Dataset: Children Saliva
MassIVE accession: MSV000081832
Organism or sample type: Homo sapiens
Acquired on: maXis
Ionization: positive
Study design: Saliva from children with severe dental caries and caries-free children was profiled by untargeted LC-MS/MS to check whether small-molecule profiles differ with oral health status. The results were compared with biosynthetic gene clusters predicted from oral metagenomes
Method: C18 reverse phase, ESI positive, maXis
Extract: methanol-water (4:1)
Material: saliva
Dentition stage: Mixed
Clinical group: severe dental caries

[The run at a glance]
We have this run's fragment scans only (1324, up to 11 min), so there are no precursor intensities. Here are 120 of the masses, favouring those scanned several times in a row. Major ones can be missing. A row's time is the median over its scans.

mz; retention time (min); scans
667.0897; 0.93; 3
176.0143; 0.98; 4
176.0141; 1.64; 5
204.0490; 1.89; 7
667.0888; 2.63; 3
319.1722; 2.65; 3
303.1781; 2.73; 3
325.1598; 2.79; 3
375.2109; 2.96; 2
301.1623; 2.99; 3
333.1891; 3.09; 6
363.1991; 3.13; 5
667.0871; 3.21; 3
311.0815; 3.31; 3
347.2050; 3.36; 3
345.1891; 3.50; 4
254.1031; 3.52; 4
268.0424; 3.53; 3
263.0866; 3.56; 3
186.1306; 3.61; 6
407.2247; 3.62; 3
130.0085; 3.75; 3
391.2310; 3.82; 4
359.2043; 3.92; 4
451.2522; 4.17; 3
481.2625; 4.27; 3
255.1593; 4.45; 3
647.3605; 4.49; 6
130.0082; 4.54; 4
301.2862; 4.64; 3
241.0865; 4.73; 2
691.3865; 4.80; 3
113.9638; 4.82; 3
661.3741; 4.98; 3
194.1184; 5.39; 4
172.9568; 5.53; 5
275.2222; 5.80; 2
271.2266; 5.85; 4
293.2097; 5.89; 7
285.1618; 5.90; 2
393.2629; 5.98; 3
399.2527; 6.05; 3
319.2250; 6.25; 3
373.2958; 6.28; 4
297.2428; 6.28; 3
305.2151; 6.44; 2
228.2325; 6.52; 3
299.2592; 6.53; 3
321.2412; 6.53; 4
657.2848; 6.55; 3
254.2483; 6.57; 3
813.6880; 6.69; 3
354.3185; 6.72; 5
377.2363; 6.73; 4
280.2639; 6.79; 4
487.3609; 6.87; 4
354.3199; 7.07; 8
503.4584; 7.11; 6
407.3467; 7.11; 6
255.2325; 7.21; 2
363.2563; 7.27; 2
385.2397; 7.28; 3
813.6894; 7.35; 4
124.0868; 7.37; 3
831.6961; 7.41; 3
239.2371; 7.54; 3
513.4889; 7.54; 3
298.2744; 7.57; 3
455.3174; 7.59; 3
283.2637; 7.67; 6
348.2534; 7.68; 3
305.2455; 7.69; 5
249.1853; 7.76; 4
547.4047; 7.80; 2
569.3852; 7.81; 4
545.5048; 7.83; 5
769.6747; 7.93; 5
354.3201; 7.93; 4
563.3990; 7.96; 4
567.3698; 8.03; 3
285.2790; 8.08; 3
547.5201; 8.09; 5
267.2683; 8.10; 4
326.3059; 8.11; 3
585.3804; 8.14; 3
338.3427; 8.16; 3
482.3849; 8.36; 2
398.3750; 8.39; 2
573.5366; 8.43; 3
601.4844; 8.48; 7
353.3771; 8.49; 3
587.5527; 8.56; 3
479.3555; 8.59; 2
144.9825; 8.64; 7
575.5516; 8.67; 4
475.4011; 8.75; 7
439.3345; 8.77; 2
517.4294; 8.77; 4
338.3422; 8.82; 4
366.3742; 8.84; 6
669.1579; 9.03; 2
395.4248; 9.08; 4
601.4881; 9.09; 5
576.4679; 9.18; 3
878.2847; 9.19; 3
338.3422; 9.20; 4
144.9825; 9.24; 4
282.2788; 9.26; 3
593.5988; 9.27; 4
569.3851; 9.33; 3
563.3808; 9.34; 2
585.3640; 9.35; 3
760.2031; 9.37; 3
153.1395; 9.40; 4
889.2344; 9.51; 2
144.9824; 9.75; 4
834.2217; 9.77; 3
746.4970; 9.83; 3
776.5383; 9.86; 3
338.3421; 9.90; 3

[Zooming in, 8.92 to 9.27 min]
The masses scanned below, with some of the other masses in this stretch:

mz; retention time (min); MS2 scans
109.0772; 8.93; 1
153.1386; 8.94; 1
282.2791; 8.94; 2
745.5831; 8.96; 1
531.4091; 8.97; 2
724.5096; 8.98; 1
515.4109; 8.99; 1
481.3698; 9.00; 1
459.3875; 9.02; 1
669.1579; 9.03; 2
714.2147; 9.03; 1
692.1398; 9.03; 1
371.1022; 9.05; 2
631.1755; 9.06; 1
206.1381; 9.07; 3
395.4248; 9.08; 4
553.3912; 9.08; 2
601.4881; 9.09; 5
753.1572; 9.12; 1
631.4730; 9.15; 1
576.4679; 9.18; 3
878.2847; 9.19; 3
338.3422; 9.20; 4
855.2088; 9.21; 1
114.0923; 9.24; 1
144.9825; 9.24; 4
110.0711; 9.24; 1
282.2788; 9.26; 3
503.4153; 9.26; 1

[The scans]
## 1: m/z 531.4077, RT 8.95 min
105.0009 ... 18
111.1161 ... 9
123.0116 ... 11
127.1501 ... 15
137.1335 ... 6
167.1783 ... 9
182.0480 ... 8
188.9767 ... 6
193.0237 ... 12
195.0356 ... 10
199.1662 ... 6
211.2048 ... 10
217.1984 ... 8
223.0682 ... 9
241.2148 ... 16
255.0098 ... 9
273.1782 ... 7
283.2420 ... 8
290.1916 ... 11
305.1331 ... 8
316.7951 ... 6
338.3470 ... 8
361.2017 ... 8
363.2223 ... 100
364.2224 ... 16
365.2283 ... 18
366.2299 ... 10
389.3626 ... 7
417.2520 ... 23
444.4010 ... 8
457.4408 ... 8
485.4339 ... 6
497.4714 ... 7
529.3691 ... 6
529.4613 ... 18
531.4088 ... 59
Ion formula probably C30H59O5S+. Class: Carboxylic acids and derivatives.
Possible structures for C30H58O5S [M+H]+ (probability):
Didodecyl 3,3'-sulphinylbispropionate, CCCCCCCCCCCCOC(=O)CC[S+]([O-])CCC(=O)OCCCCCCCCCCCC (0.38)
CCCCCCCCCCCCOC(=O)CCSCCC(OCCCCCCCCCCCC)=[O+][O-] (0.08)
CCCCCCCCCCCCOC(=O)CCSCC(O)C(=O)OCCCCCCCCCCCC (0.03)
something else (0.51)
Peak formulas, by exact mass:
105.0009 = C3H5O2S+
111.1161 = C8H15+
123.0116 = C3H7O3S+
137.1335 = C10H17+
167.1783 = C12H23+
211.2048 = C14H27O+
217.1984 = C13H29S+
241.2148 = C15H29O2+
283.2420 = C21H31+
361.2017 = C18H33O5S+
363.2223 = C18H35O5S+
389.3626 = C23H49O4+
531.4088 = precursor

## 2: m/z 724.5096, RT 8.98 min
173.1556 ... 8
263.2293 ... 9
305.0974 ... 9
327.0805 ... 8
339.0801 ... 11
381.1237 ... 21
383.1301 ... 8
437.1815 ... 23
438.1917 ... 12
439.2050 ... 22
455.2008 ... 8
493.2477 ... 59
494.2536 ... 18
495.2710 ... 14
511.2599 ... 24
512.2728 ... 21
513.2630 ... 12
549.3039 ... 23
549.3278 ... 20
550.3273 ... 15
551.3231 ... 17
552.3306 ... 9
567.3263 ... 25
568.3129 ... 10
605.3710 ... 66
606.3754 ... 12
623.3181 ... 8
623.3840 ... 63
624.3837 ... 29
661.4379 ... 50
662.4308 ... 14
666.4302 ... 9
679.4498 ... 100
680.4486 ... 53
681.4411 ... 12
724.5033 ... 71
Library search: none. No confident formula. Neutral losses: C2H7N to 679.4498.

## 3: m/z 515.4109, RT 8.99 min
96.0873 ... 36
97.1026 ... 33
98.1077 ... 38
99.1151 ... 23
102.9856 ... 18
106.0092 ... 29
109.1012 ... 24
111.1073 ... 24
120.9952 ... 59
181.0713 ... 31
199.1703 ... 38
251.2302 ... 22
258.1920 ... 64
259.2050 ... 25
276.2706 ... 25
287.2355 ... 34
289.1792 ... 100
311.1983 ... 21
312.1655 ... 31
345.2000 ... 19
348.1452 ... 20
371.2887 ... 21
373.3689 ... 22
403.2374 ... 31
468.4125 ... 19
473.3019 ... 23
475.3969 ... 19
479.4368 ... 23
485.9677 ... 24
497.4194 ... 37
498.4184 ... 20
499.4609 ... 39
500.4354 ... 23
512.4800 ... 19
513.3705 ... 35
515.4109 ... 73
Ion formula probably C33H55O4+. Much of the strong signal is not assigned to this ion.

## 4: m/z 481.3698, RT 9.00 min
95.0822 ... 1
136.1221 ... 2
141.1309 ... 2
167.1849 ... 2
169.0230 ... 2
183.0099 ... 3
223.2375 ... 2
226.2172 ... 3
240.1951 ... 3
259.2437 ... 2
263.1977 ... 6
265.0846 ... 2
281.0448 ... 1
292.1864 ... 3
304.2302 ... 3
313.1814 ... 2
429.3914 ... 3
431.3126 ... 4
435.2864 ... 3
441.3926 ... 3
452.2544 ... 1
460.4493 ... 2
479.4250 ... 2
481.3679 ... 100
Ion formula probably C27H54NaO3S+. This ion alone may not settle the call.

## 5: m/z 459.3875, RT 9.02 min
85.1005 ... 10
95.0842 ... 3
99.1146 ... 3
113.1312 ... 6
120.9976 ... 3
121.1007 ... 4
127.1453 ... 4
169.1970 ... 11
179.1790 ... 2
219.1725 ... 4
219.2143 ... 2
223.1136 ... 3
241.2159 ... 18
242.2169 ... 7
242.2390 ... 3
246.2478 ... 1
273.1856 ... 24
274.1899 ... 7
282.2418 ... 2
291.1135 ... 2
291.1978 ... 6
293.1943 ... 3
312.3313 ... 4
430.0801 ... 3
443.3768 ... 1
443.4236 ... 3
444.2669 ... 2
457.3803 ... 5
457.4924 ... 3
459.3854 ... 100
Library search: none. No confident formula. Small ions: 121.1007 C9H13+, 85.1005 C6H13+.

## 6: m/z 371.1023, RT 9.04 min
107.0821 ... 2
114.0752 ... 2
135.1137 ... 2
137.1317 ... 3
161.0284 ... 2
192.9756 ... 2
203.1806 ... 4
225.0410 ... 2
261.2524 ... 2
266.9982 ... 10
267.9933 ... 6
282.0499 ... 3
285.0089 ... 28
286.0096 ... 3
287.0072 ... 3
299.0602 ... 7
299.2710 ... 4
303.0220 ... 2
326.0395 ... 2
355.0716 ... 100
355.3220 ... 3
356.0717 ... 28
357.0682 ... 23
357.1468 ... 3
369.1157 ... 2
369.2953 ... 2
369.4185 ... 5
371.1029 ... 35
Likely siloxane background ion.

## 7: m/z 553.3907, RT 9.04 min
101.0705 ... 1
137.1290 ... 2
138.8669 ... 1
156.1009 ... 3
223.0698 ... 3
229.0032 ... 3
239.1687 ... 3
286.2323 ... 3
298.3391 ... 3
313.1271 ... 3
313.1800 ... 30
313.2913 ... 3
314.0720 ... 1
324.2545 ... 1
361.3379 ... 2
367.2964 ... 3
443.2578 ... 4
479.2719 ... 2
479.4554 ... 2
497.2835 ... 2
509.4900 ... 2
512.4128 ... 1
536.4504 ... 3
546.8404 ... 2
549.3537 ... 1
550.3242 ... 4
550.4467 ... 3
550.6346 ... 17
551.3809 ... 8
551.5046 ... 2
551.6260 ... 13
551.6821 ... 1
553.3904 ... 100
Ion formula probably C33H54NaO5+. This scan alone may not settle the call.

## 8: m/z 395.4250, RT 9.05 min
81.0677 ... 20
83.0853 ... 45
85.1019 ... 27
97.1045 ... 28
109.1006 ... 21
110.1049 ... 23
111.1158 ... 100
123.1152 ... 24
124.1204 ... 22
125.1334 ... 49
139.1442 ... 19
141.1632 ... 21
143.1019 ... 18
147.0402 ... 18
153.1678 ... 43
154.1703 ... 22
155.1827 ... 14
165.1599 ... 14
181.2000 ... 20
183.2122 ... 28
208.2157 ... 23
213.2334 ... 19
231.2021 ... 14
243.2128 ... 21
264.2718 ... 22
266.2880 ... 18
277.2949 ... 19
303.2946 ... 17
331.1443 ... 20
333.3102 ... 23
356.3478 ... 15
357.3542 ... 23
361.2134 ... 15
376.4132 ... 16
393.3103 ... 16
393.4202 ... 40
Ion formula probably C27H55O+. This scan alone may not settle the call. Much of the strong signal is not assigned to this ion.

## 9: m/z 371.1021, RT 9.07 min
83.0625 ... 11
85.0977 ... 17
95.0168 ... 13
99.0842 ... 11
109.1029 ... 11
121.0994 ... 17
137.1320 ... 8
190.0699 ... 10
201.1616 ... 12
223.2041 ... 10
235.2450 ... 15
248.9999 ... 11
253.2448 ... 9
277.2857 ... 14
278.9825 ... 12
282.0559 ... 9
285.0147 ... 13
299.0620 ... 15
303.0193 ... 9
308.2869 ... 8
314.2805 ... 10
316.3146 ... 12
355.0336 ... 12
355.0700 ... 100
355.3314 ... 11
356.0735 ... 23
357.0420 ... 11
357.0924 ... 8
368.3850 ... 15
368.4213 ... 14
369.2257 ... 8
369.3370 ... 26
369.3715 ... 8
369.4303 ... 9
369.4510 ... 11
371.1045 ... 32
Likely siloxane background ion. This scan alone may not settle the call.

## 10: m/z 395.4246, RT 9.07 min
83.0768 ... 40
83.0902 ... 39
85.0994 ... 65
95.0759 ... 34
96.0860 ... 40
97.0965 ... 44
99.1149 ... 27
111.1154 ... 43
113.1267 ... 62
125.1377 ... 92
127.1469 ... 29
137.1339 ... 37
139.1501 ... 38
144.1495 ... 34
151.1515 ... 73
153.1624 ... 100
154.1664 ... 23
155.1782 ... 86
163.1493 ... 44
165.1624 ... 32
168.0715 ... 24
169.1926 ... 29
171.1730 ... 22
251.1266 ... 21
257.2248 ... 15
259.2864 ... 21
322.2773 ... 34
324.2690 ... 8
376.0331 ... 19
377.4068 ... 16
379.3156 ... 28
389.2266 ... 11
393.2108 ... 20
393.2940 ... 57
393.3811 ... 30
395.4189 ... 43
Ion formula probably C27H55O+. This scan alone may not settle the call. Much of the strong signal is not assigned to this ion.

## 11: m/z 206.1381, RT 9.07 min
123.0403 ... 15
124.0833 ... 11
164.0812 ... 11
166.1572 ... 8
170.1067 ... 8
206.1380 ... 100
Ion formula probably C9H20NO4+. This scan alone may not settle the call.

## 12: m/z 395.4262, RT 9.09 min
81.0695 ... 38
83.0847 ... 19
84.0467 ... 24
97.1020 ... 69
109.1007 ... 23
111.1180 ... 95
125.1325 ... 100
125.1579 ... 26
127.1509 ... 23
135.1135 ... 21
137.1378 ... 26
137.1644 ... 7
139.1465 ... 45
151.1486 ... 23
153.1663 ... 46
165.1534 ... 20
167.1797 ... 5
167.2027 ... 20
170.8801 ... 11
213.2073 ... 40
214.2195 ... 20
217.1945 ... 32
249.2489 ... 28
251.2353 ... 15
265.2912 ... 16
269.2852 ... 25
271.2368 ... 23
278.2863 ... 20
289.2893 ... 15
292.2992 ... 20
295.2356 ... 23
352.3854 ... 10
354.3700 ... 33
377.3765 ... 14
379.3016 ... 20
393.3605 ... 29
Ion formula probably C27H55O+. This scan alone may not settle the call. Much of the strong signal is not assigned to this ion.

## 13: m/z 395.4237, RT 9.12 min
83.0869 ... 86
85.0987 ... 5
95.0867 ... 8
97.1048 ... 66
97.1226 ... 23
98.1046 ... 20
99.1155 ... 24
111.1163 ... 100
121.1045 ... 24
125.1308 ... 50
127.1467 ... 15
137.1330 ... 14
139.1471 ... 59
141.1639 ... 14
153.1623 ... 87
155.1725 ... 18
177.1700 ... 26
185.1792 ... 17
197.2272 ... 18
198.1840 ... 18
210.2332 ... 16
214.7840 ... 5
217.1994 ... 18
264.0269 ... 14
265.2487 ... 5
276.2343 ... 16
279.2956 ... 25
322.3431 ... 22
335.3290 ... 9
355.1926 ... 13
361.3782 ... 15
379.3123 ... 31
Ion formula probably C27H55O+. This scan alone may not settle the call.

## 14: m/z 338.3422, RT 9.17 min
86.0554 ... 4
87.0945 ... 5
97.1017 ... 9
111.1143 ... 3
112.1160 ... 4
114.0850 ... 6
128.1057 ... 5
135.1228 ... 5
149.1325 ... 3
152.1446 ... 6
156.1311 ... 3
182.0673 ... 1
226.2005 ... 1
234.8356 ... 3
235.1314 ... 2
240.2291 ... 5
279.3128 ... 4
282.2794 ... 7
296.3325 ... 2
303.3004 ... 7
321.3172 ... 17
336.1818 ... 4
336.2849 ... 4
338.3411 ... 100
A weak lead: FA 22:1 amide, C22H43NO, [M+H]+.

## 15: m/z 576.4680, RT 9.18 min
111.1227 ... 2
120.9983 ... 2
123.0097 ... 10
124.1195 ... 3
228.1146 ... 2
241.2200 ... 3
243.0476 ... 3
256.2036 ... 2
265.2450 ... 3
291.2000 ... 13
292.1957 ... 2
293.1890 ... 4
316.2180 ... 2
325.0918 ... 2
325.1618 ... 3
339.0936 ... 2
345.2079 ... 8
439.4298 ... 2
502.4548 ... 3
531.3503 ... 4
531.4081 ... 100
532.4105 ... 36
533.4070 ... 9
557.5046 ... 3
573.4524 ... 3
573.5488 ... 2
Ion formula probably C32H66NO5S+. This scan alone may not settle the call.
Peak formulas, by exact mass:
291.2000 = C15H31O3S+
531.4081 = C30H59O5S+

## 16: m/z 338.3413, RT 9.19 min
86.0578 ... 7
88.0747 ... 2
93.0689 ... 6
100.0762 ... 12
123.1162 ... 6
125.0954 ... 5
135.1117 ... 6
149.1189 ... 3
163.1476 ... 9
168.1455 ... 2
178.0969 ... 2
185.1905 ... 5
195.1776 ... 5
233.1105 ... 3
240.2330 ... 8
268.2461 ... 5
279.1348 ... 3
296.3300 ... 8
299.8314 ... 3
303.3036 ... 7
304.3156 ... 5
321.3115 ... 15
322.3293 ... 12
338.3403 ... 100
Likely formula C22H43NO ([M+H]+, ion C22H44NO+).

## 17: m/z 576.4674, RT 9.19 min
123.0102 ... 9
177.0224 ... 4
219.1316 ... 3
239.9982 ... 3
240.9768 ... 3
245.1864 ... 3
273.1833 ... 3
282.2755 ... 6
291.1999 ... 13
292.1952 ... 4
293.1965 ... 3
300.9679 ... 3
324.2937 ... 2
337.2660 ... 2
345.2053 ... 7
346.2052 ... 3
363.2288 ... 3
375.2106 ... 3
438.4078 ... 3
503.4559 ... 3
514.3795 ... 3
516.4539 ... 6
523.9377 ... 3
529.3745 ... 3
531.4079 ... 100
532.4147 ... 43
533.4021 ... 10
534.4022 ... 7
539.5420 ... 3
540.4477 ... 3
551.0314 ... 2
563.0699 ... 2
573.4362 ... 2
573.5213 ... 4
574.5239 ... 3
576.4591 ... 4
Ion formula probably C32H66NO5S+. This scan alone may not settle the call.
Peak formulas, by exact mass:
123.0102 = C3H7O3S+
291.1999 = C15H31O3S+
292.1952 = C14H30NO3S+
531.4079 = C30H59O5S+
576.4591 = precursor

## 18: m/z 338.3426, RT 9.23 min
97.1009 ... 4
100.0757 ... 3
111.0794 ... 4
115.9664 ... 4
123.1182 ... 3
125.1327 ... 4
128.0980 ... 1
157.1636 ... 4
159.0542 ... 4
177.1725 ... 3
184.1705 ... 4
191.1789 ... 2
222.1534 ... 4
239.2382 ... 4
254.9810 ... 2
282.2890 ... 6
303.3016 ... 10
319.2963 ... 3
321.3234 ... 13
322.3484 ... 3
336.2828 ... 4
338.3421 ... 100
Ion formula probably C22H44NO+.

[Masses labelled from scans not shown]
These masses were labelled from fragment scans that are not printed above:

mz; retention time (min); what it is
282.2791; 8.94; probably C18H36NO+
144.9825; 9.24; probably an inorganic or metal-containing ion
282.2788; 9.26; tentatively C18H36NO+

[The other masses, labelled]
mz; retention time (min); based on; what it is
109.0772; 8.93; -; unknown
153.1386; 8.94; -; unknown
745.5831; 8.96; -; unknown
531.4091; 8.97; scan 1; tentatively C30H59O5S+
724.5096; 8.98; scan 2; unknown
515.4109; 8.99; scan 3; tentatively C33H55O4+ (the spectrum may be mixed)
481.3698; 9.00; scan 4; tentatively C27H54NaO3S+
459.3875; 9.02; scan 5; unknown
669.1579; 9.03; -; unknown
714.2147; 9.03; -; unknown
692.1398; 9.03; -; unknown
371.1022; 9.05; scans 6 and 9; probably a siloxane background ion
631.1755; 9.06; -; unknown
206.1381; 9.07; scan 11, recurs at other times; tentatively C9H20NO4+ (perhaps background, or a peak's tail)
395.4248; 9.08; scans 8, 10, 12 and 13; tentatively C27H55O+ (the spectrum may be mixed)
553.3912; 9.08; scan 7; tentatively C33H54NaO5+
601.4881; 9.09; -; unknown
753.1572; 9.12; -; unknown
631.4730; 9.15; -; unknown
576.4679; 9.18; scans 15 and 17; tentatively C32H66NO5S+
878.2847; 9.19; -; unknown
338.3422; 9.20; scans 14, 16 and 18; tentatively FA 22:1 amide, C22H43NO [M+H]+, usually a lab contaminant
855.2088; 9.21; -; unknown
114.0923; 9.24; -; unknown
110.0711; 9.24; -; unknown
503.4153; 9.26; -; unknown